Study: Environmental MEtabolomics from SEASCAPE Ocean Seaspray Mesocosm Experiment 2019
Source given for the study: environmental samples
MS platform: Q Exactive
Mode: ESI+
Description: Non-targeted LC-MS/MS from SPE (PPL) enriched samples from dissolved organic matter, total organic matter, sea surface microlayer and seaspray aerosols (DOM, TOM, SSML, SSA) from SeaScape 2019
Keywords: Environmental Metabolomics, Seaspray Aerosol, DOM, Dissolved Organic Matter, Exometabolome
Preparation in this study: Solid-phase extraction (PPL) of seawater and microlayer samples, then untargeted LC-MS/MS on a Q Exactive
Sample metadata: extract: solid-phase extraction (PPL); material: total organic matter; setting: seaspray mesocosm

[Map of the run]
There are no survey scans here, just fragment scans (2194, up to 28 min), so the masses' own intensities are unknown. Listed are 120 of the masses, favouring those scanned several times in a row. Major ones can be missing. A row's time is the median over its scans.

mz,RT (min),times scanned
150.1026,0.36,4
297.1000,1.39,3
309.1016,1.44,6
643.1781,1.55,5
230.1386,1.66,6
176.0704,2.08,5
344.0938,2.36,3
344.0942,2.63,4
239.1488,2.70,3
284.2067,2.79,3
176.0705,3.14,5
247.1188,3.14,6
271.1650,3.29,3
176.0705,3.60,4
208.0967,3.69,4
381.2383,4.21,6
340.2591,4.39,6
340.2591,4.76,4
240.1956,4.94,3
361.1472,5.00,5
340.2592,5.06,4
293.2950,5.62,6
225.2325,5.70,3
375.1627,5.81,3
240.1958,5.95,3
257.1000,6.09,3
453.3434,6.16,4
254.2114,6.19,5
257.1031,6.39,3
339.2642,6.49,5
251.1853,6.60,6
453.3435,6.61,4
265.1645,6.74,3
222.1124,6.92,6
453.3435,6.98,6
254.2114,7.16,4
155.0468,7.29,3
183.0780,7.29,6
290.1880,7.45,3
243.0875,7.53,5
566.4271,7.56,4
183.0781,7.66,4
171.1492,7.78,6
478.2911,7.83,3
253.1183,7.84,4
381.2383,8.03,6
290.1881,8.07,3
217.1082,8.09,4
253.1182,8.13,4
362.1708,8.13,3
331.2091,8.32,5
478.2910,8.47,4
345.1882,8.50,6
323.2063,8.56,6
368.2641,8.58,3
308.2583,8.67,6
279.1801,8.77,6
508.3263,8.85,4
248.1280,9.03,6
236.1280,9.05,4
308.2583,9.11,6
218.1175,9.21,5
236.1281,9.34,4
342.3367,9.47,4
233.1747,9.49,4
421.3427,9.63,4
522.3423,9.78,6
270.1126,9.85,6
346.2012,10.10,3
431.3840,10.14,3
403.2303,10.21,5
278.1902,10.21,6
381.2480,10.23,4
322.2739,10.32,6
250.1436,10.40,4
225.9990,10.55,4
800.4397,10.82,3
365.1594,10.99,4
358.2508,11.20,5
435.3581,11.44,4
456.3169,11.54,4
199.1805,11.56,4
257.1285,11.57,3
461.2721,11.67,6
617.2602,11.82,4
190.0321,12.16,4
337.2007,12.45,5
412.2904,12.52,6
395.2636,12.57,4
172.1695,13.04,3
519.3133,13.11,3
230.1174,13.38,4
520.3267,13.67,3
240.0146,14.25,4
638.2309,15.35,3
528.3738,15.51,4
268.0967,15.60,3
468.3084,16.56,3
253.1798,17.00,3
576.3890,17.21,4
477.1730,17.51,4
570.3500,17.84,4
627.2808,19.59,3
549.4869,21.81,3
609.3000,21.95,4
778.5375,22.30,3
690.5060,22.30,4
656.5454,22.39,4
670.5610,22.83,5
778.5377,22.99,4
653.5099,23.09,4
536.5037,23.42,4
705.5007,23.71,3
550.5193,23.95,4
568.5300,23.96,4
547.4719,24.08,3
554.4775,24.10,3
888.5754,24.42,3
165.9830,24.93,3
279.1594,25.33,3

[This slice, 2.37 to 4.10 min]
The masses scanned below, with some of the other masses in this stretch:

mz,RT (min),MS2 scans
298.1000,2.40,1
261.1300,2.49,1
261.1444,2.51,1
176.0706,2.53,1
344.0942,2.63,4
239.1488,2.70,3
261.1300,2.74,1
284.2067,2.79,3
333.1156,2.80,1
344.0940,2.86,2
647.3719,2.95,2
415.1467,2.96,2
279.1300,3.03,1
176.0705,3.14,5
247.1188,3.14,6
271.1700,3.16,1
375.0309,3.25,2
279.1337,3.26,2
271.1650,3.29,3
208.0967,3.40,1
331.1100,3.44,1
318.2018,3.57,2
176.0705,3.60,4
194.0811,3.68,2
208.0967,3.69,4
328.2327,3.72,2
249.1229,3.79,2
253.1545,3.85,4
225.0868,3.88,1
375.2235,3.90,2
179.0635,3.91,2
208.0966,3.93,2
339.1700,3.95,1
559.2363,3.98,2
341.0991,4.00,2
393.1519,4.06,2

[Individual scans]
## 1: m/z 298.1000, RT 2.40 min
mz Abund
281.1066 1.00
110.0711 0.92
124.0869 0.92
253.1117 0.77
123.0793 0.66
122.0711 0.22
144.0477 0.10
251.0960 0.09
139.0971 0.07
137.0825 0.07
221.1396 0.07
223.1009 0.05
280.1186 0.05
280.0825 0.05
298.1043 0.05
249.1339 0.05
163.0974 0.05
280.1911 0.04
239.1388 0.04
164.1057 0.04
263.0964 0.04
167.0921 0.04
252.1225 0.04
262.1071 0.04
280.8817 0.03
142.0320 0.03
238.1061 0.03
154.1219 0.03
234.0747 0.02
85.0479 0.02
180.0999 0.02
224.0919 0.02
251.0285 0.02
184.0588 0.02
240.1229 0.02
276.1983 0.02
By mass alone: 124.0869 C6H10N3+, 122.0711 C6H8N3+, 110.0711 C5H8N3+. Possible markers: 110.0711 (histidine immonium).

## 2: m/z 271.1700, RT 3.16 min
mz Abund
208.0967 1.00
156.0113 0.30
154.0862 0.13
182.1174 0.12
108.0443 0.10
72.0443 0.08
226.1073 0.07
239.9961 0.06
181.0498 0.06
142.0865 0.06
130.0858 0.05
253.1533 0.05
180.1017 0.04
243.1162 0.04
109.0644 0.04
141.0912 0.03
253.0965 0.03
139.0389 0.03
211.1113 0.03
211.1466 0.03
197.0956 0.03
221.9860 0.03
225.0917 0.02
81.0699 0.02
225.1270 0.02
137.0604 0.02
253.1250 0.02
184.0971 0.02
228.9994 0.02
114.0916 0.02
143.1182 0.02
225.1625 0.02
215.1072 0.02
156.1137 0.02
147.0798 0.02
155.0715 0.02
No confident match or formula.

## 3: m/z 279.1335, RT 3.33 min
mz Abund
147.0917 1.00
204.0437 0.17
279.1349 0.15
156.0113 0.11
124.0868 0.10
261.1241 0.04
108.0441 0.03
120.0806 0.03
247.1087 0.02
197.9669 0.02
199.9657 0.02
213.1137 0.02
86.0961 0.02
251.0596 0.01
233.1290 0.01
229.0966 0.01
Likely alpha-ribazole, Cc1cc2ncn(C3OC(CO)C(O)C3O)c2cc1C (C14H18N2O4, [M+H]+). Confidence 0.75. Class: Nucleoside and nucleotide analogues.
Annotated peaks: m/z 279.1349 precursor | m/z 147.0917 C9H11N2+ from *n1cnc2cc(C)c(C)cc21
Possible structures for C14H18N2O4 [M+H]+ (probability): alpha-ribazole, Cc1cc2ncn(C3OC(CO)C(O)C3O)c2cc1C, p=0.75 | not listed, p=0.25

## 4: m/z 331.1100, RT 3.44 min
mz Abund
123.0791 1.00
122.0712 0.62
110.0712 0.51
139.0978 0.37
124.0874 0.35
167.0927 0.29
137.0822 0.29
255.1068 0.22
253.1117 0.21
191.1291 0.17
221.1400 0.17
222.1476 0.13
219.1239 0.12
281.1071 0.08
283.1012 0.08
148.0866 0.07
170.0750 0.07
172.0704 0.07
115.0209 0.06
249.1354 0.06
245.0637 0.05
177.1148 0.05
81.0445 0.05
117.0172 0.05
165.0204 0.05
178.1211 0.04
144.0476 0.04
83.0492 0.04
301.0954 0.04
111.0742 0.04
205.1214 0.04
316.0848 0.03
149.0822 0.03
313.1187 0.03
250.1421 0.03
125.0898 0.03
By mass alone: 124.0874 C6H10N3+, 122.0712 C6H8N3+, 110.0712 C5H8N3+. Possible markers: 110.0712 (histidine immonium).

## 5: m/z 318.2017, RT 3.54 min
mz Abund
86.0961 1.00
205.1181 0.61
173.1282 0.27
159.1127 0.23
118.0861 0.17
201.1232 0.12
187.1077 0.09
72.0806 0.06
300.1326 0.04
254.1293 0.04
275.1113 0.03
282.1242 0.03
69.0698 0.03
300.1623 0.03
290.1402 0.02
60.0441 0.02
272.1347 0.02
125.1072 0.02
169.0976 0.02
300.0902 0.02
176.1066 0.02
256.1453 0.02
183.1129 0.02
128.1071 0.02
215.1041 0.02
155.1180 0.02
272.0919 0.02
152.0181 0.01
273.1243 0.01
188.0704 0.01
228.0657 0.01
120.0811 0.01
Ranked ion formulas (unconfirmed): C14H28N3O5+ 0.09. By mass alone: 173.1282 C8H17N2O2+, 159.1127 C7H15N2O2+, 118.0861 C5H12NO2+, 86.0961 C5H12N+, 72.0806 C4H10N+. Possible markers: 86.0961 (leucine or isoleucine immonium).

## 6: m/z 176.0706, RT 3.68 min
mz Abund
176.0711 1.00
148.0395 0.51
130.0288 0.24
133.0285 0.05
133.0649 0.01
Tentatively 2-ethylisoindole-1,3-dione, CCN1C(=O)c2ccccc2C1=O (C10H9NO2, [M+H]+). Confidence 0.57.
Annotated peaks: m/z 176.0711 precursor | m/z 148.0395 C8H6NO2+ (C2H4 lost) | m/z 133.0285 C8H5O2+ (C2H5N lost)
Possible structures for C10H9NO2 [M+H]+ (probability): 2-ethylisoindole-1,3-dione, CCN1C(=O)c2ccccc2C1=O, p=0.57 | not listed, p=0.43

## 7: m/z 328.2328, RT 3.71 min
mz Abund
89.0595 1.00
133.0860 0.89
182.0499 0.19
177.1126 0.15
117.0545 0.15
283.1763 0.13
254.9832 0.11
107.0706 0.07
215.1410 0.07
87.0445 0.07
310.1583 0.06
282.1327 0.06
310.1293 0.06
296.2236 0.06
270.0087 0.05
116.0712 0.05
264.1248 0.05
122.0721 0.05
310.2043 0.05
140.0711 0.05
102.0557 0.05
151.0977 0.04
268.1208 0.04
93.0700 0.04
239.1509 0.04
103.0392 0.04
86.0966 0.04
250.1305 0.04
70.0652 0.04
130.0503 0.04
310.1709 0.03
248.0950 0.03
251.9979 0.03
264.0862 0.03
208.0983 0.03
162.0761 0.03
Likely formula C14H30O7 ([M+NH4]+, ion C14H34NO7+). Confidence 0.76.
Annotated peaks: m/z 177.1126 C8H17O4+ | m/z 133.0860 C6H13O3+ | m/z 117.0545 C5H9O3+ | m/z 107.0706 C4H11O3+ | m/z 103.0392 C4H7O3+ | m/z 93.0700 C7H9+ | m/z 89.0595 C4H9O2+ | m/z 87.0445 C4H7O2+
Possible structures for C14H30O7 [M+NH4]+ (probability): CCOCCOCCOCCOCCOCCOCCO, p=0.14 | CCC(O)COCCOCCOCCOCCOCCO, p=0.04 | not listed, p=0.82

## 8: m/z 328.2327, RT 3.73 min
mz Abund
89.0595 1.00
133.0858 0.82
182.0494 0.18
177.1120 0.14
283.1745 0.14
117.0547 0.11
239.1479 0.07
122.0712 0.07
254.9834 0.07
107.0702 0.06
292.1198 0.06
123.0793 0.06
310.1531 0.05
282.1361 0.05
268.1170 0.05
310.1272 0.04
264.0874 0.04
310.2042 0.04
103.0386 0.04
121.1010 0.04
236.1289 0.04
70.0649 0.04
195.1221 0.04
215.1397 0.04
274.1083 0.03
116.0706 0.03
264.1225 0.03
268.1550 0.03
Likely formula C14H30O7 ([M+NH4]+, ion C14H34NO7+). Confidence 0.90. Class: Organooxygen compounds.
Annotated peaks: m/z 283.1745 C12H27O7+ (C2H7N lost) | m/z 177.1120 C8H17O4+ | m/z 133.0858 C6H13O3+ | m/z 117.0547 C5H9O3+ | m/z 107.0702 C4H11O3+ | m/z 103.0386 C4H7O3+ | m/z 89.0595 C4H9O2+
Possible structures for C14H30O7 [M+NH4]+ (probability): CCOCCOCCOCCOCCOCCOCCO, p=0.48 | CCC(O)COCCOCCOCCOCCOCCO, p=0.03 | not listed, p=0.49

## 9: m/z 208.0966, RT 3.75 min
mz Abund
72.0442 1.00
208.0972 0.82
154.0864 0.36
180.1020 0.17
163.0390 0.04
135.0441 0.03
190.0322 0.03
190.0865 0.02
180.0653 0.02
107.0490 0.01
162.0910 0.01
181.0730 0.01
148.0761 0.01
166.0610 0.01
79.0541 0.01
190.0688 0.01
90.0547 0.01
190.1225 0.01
The ion is C11H14NO3+. Confidence 1.00.
Annotated peaks: m/z 208.0972 precursor | m/z 180.1020 C10H14NO2+ (CO lost) | m/z 154.0864 C8H12NO2+ (C3H2O lost) | m/z 72.0442 C3H6NO+

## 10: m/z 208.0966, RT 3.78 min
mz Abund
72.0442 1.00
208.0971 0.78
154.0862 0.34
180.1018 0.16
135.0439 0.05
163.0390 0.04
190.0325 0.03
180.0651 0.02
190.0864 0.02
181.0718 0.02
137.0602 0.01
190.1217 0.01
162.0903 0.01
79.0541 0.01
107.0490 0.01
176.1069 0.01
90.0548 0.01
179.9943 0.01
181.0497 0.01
The ion is C11H14NO3+. Confidence 1.00.
Annotated peaks: m/z 208.0971 precursor | m/z 180.1018 C10H14NO2+ (CO lost) | m/z 154.0862 C8H12NO2+ (C3H2O lost) | m/z 135.0439 C8H7O2+ (C3H7NO lost) | m/z 72.0442 C3H6NO+

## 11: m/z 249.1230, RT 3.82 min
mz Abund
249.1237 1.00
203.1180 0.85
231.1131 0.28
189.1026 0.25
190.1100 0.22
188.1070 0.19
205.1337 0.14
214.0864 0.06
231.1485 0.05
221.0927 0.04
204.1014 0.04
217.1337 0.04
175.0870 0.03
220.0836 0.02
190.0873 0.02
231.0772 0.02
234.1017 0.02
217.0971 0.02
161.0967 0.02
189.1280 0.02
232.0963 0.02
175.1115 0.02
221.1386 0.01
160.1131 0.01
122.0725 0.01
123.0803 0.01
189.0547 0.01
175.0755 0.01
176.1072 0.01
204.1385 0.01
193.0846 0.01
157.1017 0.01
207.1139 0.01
Likely formula C13H16N2O3 ([M+H]+, ion C13H17N2O3+). Confidence 0.70.
Annotated peaks: m/z 249.1237 precursor | m/z 231.1131 C13H15N2O2+ (H2O lost) | m/z 221.0927 C11H13N2O3+ (C2H4 lost) | m/z 214.0864 C13H12NO2+ (H2O + NH3 lost) | m/z 205.1337 C12H17N2O+ (CO2 lost) | m/z 204.1014 C12H14NO2+ (CH3NO lost) | m/z 203.1180 C12H15N2O+ (CH2O2 lost) | m/z 190.1100 C11H14N2O+• | m/z 189.1026 C11H13N2O+ (C2H4O2 lost) | m/z 188.1070 C12H14NO+ (CH3NO2 lost)

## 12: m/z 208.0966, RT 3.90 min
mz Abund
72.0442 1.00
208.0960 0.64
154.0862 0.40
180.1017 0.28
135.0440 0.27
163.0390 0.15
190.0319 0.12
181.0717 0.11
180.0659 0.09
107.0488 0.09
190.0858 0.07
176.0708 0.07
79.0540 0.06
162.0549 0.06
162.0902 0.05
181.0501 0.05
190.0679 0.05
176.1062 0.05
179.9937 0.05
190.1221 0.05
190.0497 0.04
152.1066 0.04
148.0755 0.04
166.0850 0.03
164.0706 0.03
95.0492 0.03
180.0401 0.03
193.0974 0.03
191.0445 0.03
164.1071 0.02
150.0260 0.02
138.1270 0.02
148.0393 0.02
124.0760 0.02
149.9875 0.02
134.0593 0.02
The ion is C11H14NO3+. Confidence 1.00.
Annotated peaks: m/z 208.0960 precursor | m/z 190.0858 C11H12NO2+ (H2O lost) | m/z 180.1017 C10H14NO2+ (CO lost) | m/z 180.0659 C9H10NO3+ (C2H4 lost) | m/z 176.0708 C10H10NO2+ (CH4O lost) | m/z 163.0390 C9H7O3+ (C2H7N lost) | m/z 162.0549 C9H8NO2+ (C2H6O lost) | m/z 154.0862 C8H12NO2+ (C3H2O lost) | m/z 135.0440 C8H7O2+ (C3H7NO lost) | m/z 107.0488 C7H7O+ | m/z 79.0540 C6H7+ | m/z 72.0442 C3H6NO+

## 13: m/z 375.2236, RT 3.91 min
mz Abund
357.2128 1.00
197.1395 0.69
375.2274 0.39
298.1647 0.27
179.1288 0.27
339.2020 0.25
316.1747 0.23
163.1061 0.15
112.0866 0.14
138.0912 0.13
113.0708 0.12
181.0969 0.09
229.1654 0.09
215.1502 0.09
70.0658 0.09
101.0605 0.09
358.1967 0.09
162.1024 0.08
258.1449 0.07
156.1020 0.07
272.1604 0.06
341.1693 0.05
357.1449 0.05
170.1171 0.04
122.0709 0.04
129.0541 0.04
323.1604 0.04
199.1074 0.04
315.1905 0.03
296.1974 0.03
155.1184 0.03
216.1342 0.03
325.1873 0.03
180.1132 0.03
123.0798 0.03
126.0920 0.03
Likely formula C16H30N4O6 ([M+H]+, ion C16H31N4O6+). Confidence 0.93.
Annotated peaks: m/z 375.2274 precursor | m/z 358.1967 C16H28N3O6+ (NH3 lost) | m/z 357.2128 C16H29N4O5+ (H2O lost) | m/z 339.2020 C16H27N4O4+ (2 H2O lost) | m/z 316.1747 C15H26NO6+ (CH5N3 lost) | m/z 298.1647 C15H24NO5+ (CH7N3O lost) | m/z 272.1604 C12H22N3O4+ | m/z 258.1449 C11H20N3O4+ | m/z 229.1654 C10H21N4O2+ | m/z 215.1502 C9H19N4O2+ | m/z 197.1395 C9H17N4O+ | m/z 181.0969 C9H13N2O2+ | m/z 179.1288 C9H15N4+ | m/z 170.1171 C9H16NO2+ | m/z 162.1024 C9H12N3+ | m/z 156.1020 C8H14NO2+ | m/z 138.0912 C8H12NO+ | m/z 129.0541 C6H9O3+ | m/z 122.0709 C6H8N3+ | m/z 113.0708 C5H9N2O+ | m/z 112.0866 C5H10N3+ | m/z 101.0605 C5H9O2+ | m/z 70.0658 C4H8N+

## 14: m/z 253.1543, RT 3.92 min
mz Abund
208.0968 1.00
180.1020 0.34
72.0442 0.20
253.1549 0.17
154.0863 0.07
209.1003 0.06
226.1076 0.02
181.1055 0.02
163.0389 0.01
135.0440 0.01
Likely formula C13H20N2O3 ([M+H]+, ion C13H21N2O3+). Confidence 0.76.
Annotated peaks: m/z 253.1549 precursor | m/z 208.0968 C11H14NO3+ (C2H7N lost) | m/z 180.1020 C10H14NO2+ (C3H7NO lost) | m/z 154.0863 C8H12NO2+ (C5H9NO lost) | m/z 72.0442 C3H6NO+
Possible structures for C13H20N2O3 [M+H]+ (probability): COc1ccc(OC(=O)N(C)C)c(CN(C)C)c1, p=0.06 | COc1ccc(CN(C)C)c(OC(=O)N(C)C)c1, p=0.04 | not listed, p=0.90

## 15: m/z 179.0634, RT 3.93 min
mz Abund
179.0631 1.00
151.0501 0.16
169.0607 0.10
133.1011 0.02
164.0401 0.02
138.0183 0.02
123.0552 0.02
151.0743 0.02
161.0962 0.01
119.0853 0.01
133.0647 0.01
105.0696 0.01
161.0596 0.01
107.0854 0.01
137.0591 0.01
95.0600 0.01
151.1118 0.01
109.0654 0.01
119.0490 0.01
By mass alone: 119.0853 C9H11+, 105.0696 C8H9+.

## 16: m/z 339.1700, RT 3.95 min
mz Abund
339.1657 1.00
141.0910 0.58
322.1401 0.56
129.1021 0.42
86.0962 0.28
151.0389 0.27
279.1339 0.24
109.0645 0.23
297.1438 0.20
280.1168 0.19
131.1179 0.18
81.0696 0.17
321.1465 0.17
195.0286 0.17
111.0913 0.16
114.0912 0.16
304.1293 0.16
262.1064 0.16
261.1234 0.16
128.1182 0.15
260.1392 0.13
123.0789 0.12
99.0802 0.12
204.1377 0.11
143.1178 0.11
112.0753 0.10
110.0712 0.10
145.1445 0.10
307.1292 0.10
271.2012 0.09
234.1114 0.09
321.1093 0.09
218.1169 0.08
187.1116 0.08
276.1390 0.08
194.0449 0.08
Mass differences fit C6H6 to 261.1234. By mass alone: 145.1445 C6H17N4+, 143.1178 C7H15N2O+, 141.0910 C8H13O2+, 131.1179 C6H15N2O+, 129.1021 C6H13N2O+, 128.1182 C6H14N3+, 114.0912 C6H12NO+, 112.0753 C6H10NO+, 111.0913 C6H11N2+, 110.0712 C5H8N3+, 109.0645 C7H9O+, 99.0802 C6H11O+, 86.0962 C5H12N+, 81.0696 C6H9+. Possible markers: 110.0712 (histidine immonium), 86.0962 (leucine or isoleucine immonium).

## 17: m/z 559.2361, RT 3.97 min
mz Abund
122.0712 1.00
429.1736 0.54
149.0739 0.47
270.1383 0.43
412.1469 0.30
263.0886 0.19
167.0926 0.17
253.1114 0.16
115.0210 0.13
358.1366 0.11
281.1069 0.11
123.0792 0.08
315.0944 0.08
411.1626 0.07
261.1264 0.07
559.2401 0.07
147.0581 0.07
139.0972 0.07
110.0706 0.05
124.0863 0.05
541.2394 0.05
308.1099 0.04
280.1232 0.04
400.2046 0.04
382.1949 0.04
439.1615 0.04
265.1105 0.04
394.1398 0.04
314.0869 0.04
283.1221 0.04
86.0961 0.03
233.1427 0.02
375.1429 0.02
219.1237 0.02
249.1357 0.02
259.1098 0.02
Likely formula C23H38N6O6S2 ([M+H]+, ion C23H39N6O6S2+). Confidence 0.83.
Annotated peaks: m/z 559.2401 precursor | m/z 429.1736 C17H29N6O3S2+ | m/z 412.1469 C17H26N5O3S2+ | m/z 358.1366 C14H24N5O2S2+ | m/z 315.0944 C12H19N4O2S2+ | m/z 308.1099 C11H22N3O3S2+ | m/z 270.1383 C11H20N5OS+ | m/z 167.0926 C7H11N4O+ | m/z 149.0739 C5H13N2OS+ | m/z 147.0581 C5H11N2OS+ | m/z 139.0972 C6H11N4+ | m/z 124.0863 C6H10N3+ | m/z 122.0712 C6H8N3+ | m/z 115.0210 C5H7OS+ | m/z 110.0706 C5H8N3+
Possible structures for C23H38N6O6S2 [M+H]+ (probability): CC(=C(CCO)SSCCNC(=O)CCNC(=O)C(O)C(C)(C)CO)N(C=O)Cc1cnc(C)nc1N (in silico), p=0.10 | not listed, p=0.90

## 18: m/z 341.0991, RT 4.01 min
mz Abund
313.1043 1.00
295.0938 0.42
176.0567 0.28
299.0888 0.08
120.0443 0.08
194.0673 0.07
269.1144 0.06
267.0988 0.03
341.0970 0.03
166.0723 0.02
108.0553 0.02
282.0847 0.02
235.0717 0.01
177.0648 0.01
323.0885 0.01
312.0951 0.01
Tentatively Nc1nc2ncc(CN(C=O)c3ccc(C(=O)O)cc3)nc2c(=O)[nH]1 (C15H12N6O4, [M+H]+). Confidence 0.56.
Annotated peaks: m/z 341.0970 precursor | m/z 313.1043 C14H13N6O3+ (CO lost) | m/z 299.0888 C13H11N6O3+ (C2H2O lost) | m/z 295.0938 C14H11N6O2+ (CH2O2 lost) | m/z 269.1144 C13H13N6O+ (C2O3 lost) | m/z 194.0673 C7H8N5O2+ | m/z 176.0567 C7H6N5O+ | m/z 120.0443 C7H6NO+
Possible structures for C15H12N6O4 [M+H]+ (probability): Nc1nc2ncc(CN(C=O)c3ccc(C(=O)O)cc3)nc2c(=O)[nH]1, p=0.56 | Nc1nc2ncc(CNc3ccc(C(=O)C(=O)O)cc3)nc2c(=O)[nH]1, p=0.05 | not listed, p=0.39

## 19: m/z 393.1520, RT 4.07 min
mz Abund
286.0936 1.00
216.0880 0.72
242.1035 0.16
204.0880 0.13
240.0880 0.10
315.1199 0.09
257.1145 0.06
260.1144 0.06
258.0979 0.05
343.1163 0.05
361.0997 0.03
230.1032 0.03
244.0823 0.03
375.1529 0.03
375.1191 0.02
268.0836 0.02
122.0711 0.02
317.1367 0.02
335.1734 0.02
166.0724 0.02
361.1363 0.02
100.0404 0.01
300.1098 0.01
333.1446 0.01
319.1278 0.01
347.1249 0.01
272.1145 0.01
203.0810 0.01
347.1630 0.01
Best ion formula, uncertain: C16H21N6O6+. Confidence 0.61.
Annotated peaks: m/z 315.1199 C14H15N6O3+ (C2H6O3 lost) | m/z 286.0936 C13H12N5O3+ | m/z 260.1144 C12H14N5O2+ | m/z 257.1145 C12H13N6O+ | m/z 242.1035 C12H12N5O+ | m/z 240.0880 C12H10N5O+ | m/z 216.0880 C10H10N5O+ | m/z 204.0880 C9H10N5O+
Possible structures for C16H20N6O6 [M+H]+ (probability): COC(=O)NC(C(=O)OC)C(O)Cc1c(C)nc2n(C)c3nc[nH]c3c(=O)n12, p=0.25 | COC(Cc1c(C)nc2n(C)c3nc[nH]c3c(=O)n12)C(NC(=O)CO)C(=O)O (in silico), p=0.03 | not listed, p=0.72

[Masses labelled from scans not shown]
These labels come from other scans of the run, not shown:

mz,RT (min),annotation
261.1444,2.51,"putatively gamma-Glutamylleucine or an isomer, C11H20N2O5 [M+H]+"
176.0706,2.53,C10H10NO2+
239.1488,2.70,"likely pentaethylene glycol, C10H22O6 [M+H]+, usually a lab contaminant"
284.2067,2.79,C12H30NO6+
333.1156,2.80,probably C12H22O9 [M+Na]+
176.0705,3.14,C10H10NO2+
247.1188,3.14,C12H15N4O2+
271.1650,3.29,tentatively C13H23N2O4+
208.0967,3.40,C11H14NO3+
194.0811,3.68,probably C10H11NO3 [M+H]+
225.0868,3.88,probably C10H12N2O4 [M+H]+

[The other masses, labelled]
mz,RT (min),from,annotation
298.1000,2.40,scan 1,no label
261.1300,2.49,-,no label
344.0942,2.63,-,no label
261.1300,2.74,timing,"probably [M+Na]+ of the molecule that gives 239.1488 (likely pentaethylene glycol), usually a lab contaminant"
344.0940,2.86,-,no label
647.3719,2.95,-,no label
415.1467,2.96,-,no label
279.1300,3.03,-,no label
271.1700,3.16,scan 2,no label
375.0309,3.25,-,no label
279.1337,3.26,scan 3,"likely alpha-ribazole, C14H18N2O4 [M+H]+"
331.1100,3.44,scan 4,no label
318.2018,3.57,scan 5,no label
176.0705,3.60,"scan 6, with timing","tentatively 2-ethylisoindole-1,3-dione, C10H9NO2 [M+H]+, though it may just be [M+H-H2O]+ of the molecule that gives 194.0811 (C10H11NO3)"
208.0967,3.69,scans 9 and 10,C11H14NO3+
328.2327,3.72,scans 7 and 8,probably C14H30O7 [M+NH4]+
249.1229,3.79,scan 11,probably C13H16N2O3 [M+H]+
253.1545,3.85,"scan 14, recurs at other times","probably C13H20N2O3 [M+H]+ (perhaps background, or a peak's tail)"
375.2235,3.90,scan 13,probably C16H30N4O6 [M+H]+
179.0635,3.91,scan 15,no label
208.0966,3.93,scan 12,C11H14NO3+
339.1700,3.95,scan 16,no label
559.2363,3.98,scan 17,probably C23H38N6O6S2 [M+H]+
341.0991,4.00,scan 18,"tentatively Nc1nc2ncc(CN(C=O)c3ccc(C(=O)O)cc3)nc2c(=O)[nH]1, C15H12N6O4 [M+H]+"
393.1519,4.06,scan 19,tentatively C16H21N6O6+

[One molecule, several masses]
- At 2.70 min, 2 masses probably come from one molecule, likely pentaethylene glycol (C10H22O6), usually a lab contaminant: 239.1488 [M+H]+ and 261.1300 [M+Na]+.